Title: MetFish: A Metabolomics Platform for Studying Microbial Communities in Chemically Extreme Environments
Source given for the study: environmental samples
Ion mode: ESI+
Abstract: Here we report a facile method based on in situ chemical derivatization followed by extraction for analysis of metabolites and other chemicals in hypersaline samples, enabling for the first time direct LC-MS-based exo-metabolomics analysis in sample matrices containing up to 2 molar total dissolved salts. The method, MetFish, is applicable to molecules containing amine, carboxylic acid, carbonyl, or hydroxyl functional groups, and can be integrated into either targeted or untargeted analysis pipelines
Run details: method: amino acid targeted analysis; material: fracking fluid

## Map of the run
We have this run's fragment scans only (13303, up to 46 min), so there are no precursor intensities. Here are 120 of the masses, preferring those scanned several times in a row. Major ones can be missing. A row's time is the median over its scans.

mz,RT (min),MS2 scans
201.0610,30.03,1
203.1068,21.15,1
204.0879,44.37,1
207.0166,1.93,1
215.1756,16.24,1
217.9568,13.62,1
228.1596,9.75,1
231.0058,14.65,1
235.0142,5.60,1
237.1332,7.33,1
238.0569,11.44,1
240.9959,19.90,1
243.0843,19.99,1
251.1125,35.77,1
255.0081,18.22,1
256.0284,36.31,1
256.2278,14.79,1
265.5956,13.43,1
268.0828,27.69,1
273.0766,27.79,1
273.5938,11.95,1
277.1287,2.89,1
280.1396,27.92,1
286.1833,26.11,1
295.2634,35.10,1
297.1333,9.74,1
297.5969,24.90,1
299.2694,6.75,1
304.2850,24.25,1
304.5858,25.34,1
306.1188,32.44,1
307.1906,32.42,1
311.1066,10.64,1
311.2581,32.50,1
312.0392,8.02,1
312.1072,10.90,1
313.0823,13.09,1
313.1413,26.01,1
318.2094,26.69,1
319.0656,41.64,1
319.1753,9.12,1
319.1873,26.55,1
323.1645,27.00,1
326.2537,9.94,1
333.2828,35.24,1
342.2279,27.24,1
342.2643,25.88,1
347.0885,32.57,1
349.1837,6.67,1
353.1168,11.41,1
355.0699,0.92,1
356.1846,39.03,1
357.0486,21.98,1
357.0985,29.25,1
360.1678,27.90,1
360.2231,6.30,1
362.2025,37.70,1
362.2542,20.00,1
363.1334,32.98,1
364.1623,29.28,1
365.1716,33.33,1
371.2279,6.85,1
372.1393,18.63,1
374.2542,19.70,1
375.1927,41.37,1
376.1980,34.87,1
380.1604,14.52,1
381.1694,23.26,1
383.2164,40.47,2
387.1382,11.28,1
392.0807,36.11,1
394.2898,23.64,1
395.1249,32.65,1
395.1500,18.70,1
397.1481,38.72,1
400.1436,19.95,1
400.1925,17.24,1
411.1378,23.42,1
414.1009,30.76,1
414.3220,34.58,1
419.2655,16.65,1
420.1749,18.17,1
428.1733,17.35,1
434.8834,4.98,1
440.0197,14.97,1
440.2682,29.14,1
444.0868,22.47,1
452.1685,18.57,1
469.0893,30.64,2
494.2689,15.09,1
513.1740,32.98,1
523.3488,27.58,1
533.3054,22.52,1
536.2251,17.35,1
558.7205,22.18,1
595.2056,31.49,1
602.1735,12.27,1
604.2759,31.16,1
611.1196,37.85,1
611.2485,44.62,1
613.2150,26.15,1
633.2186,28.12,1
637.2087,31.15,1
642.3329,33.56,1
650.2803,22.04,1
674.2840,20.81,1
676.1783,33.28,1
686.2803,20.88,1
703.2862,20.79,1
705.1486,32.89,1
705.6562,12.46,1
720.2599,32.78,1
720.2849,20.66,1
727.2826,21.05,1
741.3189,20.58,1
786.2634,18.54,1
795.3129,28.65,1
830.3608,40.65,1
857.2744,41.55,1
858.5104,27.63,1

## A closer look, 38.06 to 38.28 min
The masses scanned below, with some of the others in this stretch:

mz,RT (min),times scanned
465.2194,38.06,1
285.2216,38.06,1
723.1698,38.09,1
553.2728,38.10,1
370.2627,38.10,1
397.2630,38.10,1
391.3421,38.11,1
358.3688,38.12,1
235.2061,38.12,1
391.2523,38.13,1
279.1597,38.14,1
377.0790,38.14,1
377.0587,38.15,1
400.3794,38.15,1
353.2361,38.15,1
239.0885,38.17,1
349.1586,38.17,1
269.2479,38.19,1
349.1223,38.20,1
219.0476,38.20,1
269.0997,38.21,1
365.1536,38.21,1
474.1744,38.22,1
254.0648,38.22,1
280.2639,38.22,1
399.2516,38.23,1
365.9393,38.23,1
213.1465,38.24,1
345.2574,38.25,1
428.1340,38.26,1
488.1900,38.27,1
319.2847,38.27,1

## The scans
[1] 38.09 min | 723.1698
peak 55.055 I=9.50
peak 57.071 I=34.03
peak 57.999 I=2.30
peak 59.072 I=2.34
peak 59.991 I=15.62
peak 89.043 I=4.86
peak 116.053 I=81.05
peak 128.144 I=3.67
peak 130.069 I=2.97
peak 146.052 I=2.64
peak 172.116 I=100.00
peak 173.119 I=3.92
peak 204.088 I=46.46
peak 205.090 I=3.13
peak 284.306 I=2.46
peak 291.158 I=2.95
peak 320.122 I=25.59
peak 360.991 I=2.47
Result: Small ions: 57.071 C4H9+, 55.055 C4H7+. Tentative formulas, best first: C29H36N2NaO16S+, score 0.26. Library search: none.

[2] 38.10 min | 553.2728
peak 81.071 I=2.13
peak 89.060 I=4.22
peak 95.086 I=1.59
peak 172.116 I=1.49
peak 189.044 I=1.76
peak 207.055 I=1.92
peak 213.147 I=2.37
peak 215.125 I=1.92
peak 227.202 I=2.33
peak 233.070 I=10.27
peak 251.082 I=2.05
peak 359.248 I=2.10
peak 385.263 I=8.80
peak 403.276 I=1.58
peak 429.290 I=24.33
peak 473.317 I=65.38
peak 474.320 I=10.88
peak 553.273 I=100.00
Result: Precursor loses SO3 to 473.317. Small ions: 89.060 C4H9O2+. No formula scored well. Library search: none.

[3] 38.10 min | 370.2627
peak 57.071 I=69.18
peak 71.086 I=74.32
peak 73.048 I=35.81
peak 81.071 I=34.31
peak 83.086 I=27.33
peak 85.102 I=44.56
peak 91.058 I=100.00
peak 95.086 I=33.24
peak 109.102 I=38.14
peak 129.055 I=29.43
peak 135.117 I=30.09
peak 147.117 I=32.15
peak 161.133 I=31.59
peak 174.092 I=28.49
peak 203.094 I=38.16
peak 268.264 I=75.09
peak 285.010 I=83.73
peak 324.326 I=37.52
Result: Small ions: 161.133 C12H17+, 147.117 C11H15+, 135.117 C10H15+, 109.102 C8H13+, 95.086 C7H11+, 85.102 C6H13+, 83.086 C6H11+, 81.071 C6H9+, 71.086 C5H11+, 57.071 C4H9+. No formula scored well. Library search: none.

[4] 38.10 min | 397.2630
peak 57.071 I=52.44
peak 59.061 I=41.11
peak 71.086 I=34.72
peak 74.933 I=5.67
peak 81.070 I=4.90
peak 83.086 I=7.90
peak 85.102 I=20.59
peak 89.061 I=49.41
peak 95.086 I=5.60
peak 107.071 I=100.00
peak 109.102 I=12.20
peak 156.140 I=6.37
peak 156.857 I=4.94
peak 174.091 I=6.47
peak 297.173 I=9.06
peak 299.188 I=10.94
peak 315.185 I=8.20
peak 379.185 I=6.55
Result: Tentatively 2-(2-pentadecoxyethoxy)ethyl hydrogen sulfate, CCCCCCCCCCCCCCCOCCOCCOS(=O)(=O)O or a related isomer (C19H40O6S, [M+H]+). Likely class: Organic sulfuric acids and derivatives.
Structure candidates for C19H40O6S [M+H]+, most likely first:
  2-(2-pentadecoxyethoxy)ethyl hydrogen sulfate, CCCCCCCCCCCCCCCOCCOCCOS(=O)(=O)O 38%
  not listed 62%
Assigned peaks:
  297.173: C13H29O5S+
  109.102: C8H13+
  107.071: C4H11O3+
  95.086: C7H11+
  89.061: C4H9O2+
  85.102: C6H13+
  83.086: C6H11+
  81.070: C6H9+
  71.086: C5H11+
  57.071: C4H9+

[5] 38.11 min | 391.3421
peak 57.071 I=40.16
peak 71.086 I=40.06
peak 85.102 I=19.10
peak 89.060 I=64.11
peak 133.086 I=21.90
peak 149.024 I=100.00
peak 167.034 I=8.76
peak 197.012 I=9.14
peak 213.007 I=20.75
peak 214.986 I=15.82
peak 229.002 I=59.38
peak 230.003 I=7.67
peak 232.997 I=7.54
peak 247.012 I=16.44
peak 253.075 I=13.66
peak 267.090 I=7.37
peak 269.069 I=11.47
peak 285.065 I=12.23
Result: C22H47O5+; most likely C22H46O5 as [M+H]+. No structure assigned.

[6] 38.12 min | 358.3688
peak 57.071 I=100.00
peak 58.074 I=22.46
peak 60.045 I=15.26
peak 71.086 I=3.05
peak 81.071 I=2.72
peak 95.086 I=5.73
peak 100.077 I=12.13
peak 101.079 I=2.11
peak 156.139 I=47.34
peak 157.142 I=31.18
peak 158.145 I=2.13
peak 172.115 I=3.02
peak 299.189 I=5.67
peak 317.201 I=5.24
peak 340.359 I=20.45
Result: C22H48NO2+; most likely C22H47NO2 as [M+H]+. No structure assigned.
Assigned peaks:
  340.359: C22H46NO+ (loss of H2O)
  156.139: C9H18NO+
  100.077: C5H10NO+
  95.086: C7H11+
  60.045: C2H6NO+
  57.071: C4H9+

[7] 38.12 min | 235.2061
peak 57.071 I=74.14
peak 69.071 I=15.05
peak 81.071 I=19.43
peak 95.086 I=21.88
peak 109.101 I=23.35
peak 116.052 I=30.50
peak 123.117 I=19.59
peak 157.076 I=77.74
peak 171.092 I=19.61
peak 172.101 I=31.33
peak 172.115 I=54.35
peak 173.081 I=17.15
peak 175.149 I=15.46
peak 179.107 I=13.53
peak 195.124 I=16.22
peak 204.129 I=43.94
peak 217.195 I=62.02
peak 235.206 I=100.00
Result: Tentative composition C16H27O+.

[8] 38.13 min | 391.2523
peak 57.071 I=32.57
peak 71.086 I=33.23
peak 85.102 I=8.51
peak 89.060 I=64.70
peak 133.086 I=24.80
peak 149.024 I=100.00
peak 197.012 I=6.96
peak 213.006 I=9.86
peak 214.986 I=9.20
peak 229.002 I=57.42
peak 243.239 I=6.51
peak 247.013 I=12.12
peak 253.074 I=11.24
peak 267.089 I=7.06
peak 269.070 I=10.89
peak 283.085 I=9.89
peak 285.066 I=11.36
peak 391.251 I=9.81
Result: Small ions: 133.086 C6H13O3+, 89.060 C4H9O2+, 85.102 C6H13+, 71.086 C5H11+, 57.071 C4H9+. No formula scored well. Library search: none.

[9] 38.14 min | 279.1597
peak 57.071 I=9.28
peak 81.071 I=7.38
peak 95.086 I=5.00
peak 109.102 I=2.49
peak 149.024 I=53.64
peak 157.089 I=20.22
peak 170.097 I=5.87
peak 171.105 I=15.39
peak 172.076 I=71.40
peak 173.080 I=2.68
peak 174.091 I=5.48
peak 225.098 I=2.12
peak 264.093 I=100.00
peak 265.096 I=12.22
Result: C16H23O4+; most likely C16H22O4 as [M+H]+. No structure assigned.

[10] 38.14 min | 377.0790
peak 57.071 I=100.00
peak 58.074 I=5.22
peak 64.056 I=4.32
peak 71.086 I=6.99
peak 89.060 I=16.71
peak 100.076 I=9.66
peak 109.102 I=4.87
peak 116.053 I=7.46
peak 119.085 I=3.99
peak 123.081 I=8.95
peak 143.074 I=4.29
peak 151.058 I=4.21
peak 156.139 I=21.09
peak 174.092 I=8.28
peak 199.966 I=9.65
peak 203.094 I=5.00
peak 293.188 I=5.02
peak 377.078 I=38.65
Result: Small ions: 123.081 C8H11O+, 100.076 C5H10NO+, 89.060 C4H9O2+, 71.086 C5H11+, 57.071 C4H9+. No formula scored well. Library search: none.

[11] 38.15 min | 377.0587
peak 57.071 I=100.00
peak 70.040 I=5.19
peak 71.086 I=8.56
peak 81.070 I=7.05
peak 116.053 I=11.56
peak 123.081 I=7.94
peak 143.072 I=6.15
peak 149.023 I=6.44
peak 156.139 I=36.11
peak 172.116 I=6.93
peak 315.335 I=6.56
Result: Small ions: 123.081 C8H11O+, 81.070 C6H9+, 71.086 C5H11+, 70.040 C2H4N3+, 57.071 C4H9+. No formula scored well. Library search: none.

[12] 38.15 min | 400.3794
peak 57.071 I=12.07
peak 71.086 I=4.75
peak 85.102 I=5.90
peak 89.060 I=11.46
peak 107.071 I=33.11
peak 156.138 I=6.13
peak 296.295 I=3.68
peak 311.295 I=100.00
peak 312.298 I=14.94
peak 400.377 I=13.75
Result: Composition C24H50NO3+; not identified further.
Structure candidates for C24H50NO3 [M]+, most likely first:
  2-hydroxyethyl-dimethyl-(2-octadecanoyloxyethyl)azanium, CCCCCCCCCCCCCCCCCC(=O)OCC[N+](C)(C)CCO 37%
  not listed 63%
Assigned peaks:
  400.377: C24H50NO3+ precursor
  311.295: C20H39O2+ (loss of C4H11NO)
  156.138: C9H18NO+
  107.071: C4H11O3+
  85.102: C6H13+
  71.086: C5H11+
  57.071: C4H9+

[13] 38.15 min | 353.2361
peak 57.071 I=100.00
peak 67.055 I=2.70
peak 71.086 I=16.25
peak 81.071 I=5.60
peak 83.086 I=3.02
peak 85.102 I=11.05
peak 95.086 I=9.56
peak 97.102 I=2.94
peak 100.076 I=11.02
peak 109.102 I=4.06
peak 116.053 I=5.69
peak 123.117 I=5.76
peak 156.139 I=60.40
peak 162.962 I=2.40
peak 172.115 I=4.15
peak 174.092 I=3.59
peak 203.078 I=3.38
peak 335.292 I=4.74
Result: Small ions: 123.117 C9H15+, 100.076 C5H10NO+, 95.086 C7H11+, 85.102 C6H13+, 81.071 C6H9+, 71.086 C5H11+, 57.071 C4H9+. Tentative formulas, best first: C19H34N2O2P+, score 0.08. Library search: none.

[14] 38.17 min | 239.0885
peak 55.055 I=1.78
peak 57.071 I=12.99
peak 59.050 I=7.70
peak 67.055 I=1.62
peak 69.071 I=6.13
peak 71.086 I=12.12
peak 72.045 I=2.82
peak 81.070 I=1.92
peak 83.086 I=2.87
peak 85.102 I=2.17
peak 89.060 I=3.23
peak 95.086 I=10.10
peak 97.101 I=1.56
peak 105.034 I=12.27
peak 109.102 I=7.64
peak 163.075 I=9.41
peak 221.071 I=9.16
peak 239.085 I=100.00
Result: Small ions: 109.102 C8H13+, 97.101 C7H13+, 95.086 C7H11+, 89.060 C4H9O2+, 85.102 C6H13+, 83.086 C6H11+, 81.070 C6H9+, 72.045 C3H6NO+, 71.086 C5H11+, 69.071 C5H9+, 67.055 C5H7+, 59.050 C3H7O+, 57.071 C4H9+, 55.055 C4H7+. Tentative formulas, best first: C8H19N2O2S2+, score 0.29. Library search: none.

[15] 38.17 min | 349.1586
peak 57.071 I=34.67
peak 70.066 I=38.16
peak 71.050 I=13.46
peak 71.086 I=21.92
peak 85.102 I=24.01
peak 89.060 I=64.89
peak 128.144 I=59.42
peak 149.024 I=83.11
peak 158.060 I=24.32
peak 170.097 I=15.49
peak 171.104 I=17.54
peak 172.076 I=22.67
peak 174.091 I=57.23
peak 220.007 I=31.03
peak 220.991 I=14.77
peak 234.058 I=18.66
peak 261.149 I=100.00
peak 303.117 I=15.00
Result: Precursor loses C2H6O to 303.117. Tentative formulas, best first: C18H25N2O3S+, score 0.54. The first would be C18H24N2O3S as [M+H]+. Assuming C18H25N2O3S+: peaks explained: 303.117 C16H19N2O2S+, 261.149 C16H21O3+, 220.007 C10H6NO3S+, 172.076 C11H10NO+, 158.060 C10H8NO+, 149.024 C8H5O3+, 128.144 C8H18N+, 85.102 C6H13+, 71.086 C5H11+, 71.050 C4H7O+, 70.066 C4H8N+, 57.071 C4H9+. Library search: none.

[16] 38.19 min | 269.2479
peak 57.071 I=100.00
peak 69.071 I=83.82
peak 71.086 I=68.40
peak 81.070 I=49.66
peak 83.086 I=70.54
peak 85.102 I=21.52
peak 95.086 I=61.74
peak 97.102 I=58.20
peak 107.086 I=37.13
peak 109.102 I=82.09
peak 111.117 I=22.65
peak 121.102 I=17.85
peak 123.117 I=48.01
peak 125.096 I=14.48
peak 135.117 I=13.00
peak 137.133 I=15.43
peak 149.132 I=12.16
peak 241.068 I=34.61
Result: Composition C17H33O2+; not identified further.
Structure candidates, most likely first:
  [(Z)-pentadec-11-enyl] acetate, CCCC=CCCCCCCCCCCOC(C)=O as [M+H]+ 9%
  CCCCCCCCCCCCCC(O)COC(C)=O as [M+H-H2O]+ (in silico) 4%
  not listed 87%
Assigned peaks:
  137.133: C10H17+
  135.117: C10H15+
  125.096: C8H13O+
  123.117: C9H15+
  121.102: C9H13+
  111.117: C8H15+
  109.102: C8H13+
  107.086: C8H11+
  97.102: C7H13+
  95.086: C7H11+
  85.102: C6H13+
  83.086: C6H11+
  81.070: C6H9+
  71.086: C5H11+
  69.071: C5H9+
  57.071: C4H9+

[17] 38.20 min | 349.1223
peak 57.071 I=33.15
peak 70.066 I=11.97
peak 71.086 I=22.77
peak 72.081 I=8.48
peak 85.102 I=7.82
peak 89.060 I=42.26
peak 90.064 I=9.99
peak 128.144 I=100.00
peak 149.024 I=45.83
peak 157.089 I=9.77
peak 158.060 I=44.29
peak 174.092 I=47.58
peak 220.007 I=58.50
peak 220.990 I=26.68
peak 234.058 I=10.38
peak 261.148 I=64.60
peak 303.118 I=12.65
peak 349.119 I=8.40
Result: Tentative composition C17H21N2O4S+.
Structure candidates for C17H20N2O4S [M+H]+, most likely first:
  CN(C)c1cccc2c(S(=O)(=O)N3CCCC3C(=O)O)cccc12 29%
  not listed 71%
Assigned peaks:
  349.119: C17H21N2O4S+ precursor
  303.118: C16H19N2O2S+ (loss of CH2O2)
  220.007: C10H6NO3S+
  158.060: C10H8NO+
  149.024: C8H5O3+
  85.102: C6H13+
  72.081: C4H10N+
  71.086: C5H11+
  70.066: C4H8N+
  57.071: C4H9+

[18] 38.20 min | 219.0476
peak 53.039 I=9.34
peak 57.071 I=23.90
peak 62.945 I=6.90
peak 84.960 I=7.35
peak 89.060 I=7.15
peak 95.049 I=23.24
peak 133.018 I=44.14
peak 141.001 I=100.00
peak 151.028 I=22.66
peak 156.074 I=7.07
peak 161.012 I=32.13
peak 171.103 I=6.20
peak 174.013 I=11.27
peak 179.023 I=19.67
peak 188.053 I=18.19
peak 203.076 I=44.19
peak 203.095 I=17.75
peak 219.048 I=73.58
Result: Tentatively Diphenylsulfone, O=S(=O)(c1ccccc1)c1ccccc1 or a related isomer (C12H10O2S, [M+H]+).

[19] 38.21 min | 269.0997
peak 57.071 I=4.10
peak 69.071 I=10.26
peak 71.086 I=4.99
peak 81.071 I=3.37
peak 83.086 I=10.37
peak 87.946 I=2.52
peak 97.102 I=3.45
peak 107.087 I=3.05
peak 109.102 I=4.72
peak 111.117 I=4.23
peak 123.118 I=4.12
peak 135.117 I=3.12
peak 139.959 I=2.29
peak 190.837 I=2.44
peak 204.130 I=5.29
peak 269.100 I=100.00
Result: Tentative composition C11H18NaO6+. The call may need more than this one scan.
Assigned peaks:
  269.100: C11H18NaO6+ precursor
  123.118: C9H15+
  111.117: C8H15+
  109.102: C8H13+
  107.087: C8H11+
  97.102: C7H13+
  83.086: C6H11+
  81.071: C6H9+
  71.086: C5H11+
  69.071: C5H9+
  57.071: C4H9+

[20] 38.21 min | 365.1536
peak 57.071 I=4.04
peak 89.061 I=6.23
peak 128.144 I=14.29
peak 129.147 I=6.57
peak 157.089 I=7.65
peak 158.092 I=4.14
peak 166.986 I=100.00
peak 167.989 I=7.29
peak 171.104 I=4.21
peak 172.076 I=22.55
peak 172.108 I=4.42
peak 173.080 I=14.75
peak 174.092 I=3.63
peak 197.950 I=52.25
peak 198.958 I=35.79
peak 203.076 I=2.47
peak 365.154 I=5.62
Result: C18H25N2O4S+; most likely C18H24N2O4S as [M+H]+. No structure assigned. Much of the strong signal is not assigned to this ion.

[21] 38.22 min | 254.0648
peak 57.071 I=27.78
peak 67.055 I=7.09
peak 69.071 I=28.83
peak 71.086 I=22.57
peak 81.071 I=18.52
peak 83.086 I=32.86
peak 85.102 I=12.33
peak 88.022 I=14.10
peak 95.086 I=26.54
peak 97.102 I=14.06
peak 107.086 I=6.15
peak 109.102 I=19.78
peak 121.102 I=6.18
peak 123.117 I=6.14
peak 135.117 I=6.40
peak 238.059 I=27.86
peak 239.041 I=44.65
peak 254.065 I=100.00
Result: Small ions: 95.086 C7H11+, 81.071 C6H9+, 71.086 C5H11+, 69.071 C5H9+, 67.055 C5H7+, 57.071 C4H9+. Tentative formulas, best first: C15H12NOS+, score 0.09. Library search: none.

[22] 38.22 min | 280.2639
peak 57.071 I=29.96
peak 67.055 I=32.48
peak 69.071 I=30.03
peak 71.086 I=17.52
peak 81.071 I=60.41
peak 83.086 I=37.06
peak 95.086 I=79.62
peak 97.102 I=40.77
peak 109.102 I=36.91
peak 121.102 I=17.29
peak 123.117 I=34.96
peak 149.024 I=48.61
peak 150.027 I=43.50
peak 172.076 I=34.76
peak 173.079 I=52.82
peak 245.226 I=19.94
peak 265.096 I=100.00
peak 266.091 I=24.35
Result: Composition C18H34NO+; not identified further.
Assigned peaks:
  123.117: C9H15+
  121.102: C9H13+
  109.102: C8H13+
  97.102: C7H13+
  95.086: C7H11+
  83.086: C6H11+
  81.071: C6H9+
  71.086: C5H11+
  69.071: C5H9+
  67.055: C5H7+
  57.071: C4H9+

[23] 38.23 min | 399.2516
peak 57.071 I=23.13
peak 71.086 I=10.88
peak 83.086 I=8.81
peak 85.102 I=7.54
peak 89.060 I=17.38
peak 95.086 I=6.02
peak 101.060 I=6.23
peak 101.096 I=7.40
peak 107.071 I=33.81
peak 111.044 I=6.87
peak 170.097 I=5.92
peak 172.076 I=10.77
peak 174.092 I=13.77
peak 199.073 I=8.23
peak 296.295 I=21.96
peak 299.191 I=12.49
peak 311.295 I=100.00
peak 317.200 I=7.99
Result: Small ions: 111.044 C6H7O2+, 107.071 C4H11O3+, 101.096 C6H13O+, 101.060 C5H9O2+, 95.086 C7H11+, 89.060 C4H9O2+, 85.102 C6H13+, 83.086 C6H11+, 71.086 C5H11+, 57.071 C4H9+. No formula scored well. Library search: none.

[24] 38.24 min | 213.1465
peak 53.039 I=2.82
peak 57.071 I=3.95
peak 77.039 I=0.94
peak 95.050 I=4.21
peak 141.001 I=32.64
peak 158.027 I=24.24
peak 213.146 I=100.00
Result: Small ions: 57.071 C4H9+. No formula scored well. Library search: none.

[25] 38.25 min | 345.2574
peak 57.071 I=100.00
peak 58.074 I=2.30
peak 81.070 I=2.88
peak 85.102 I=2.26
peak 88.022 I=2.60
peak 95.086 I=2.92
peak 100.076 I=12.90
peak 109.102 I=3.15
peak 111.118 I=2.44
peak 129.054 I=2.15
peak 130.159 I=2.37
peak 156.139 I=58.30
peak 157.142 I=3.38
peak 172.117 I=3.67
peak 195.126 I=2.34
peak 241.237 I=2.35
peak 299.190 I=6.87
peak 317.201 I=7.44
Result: Small ions: 100.076 C5H10NO+, 57.071 C4H9+. Tentative formulas, best first: C18H37N2O2S+, score 0.08. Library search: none.

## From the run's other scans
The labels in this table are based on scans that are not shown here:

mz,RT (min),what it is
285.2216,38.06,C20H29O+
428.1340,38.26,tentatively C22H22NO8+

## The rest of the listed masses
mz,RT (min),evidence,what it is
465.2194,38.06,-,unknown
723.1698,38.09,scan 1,unknown
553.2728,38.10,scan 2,unknown
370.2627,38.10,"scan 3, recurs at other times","unknown (perhaps background, or a peak's tail)"
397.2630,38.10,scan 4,"tentatively 2-(2-pentadecoxyethoxy)ethyl hydrogen sulfate or an isomer, C19H40O6S [M+H]+, usually a lab contaminant"
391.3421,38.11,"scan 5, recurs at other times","probably C22H46O5 [M+H]+ (perhaps background, or a peak's tail)"
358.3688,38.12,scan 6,probably C22H47NO2 [M+H]+
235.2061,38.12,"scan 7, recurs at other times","tentatively C16H27O+ (perhaps background, or a peak's tail)"
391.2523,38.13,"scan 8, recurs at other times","unknown (perhaps background, or a peak's tail)"
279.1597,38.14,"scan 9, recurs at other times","probably C16H22O4 [M+H]+ (perhaps background, or a peak's tail)"
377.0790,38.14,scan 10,unknown
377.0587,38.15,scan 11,unknown
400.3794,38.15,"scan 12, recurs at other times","C24H50NO3+ (perhaps background, or a peak's tail)"
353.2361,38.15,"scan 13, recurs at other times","unknown (perhaps background, or a peak's tail)"
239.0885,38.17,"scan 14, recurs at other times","unknown (perhaps background, or a peak's tail)"
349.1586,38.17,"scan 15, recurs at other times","unknown (perhaps background, or a peak's tail)"
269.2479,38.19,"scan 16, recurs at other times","C17H33O2+ (perhaps background, or a peak's tail)"
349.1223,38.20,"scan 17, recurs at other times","tentatively C17H21N2O4S+ (perhaps background, or a peak's tail)"
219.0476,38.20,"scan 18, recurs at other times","tentatively Diphenylsulfone or an isomer, C12H10O2S [M+H]+, usually a lab contaminant (perhaps background, or a peak's tail)"
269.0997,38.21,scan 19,tentatively C11H18NaO6+
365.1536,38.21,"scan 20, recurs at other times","probably C18H24N2O4S [M+H]+ (the spectrum may be mixed) (perhaps background, or a peak's tail)"
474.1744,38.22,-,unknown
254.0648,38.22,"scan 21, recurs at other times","unknown (perhaps background, or a peak's tail)"
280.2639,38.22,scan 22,C18H34NO+
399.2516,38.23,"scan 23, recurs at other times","unknown (perhaps background, or a peak's tail)"
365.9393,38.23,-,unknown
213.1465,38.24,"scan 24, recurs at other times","unknown (perhaps background, or a peak's tail)"
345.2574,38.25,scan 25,unknown
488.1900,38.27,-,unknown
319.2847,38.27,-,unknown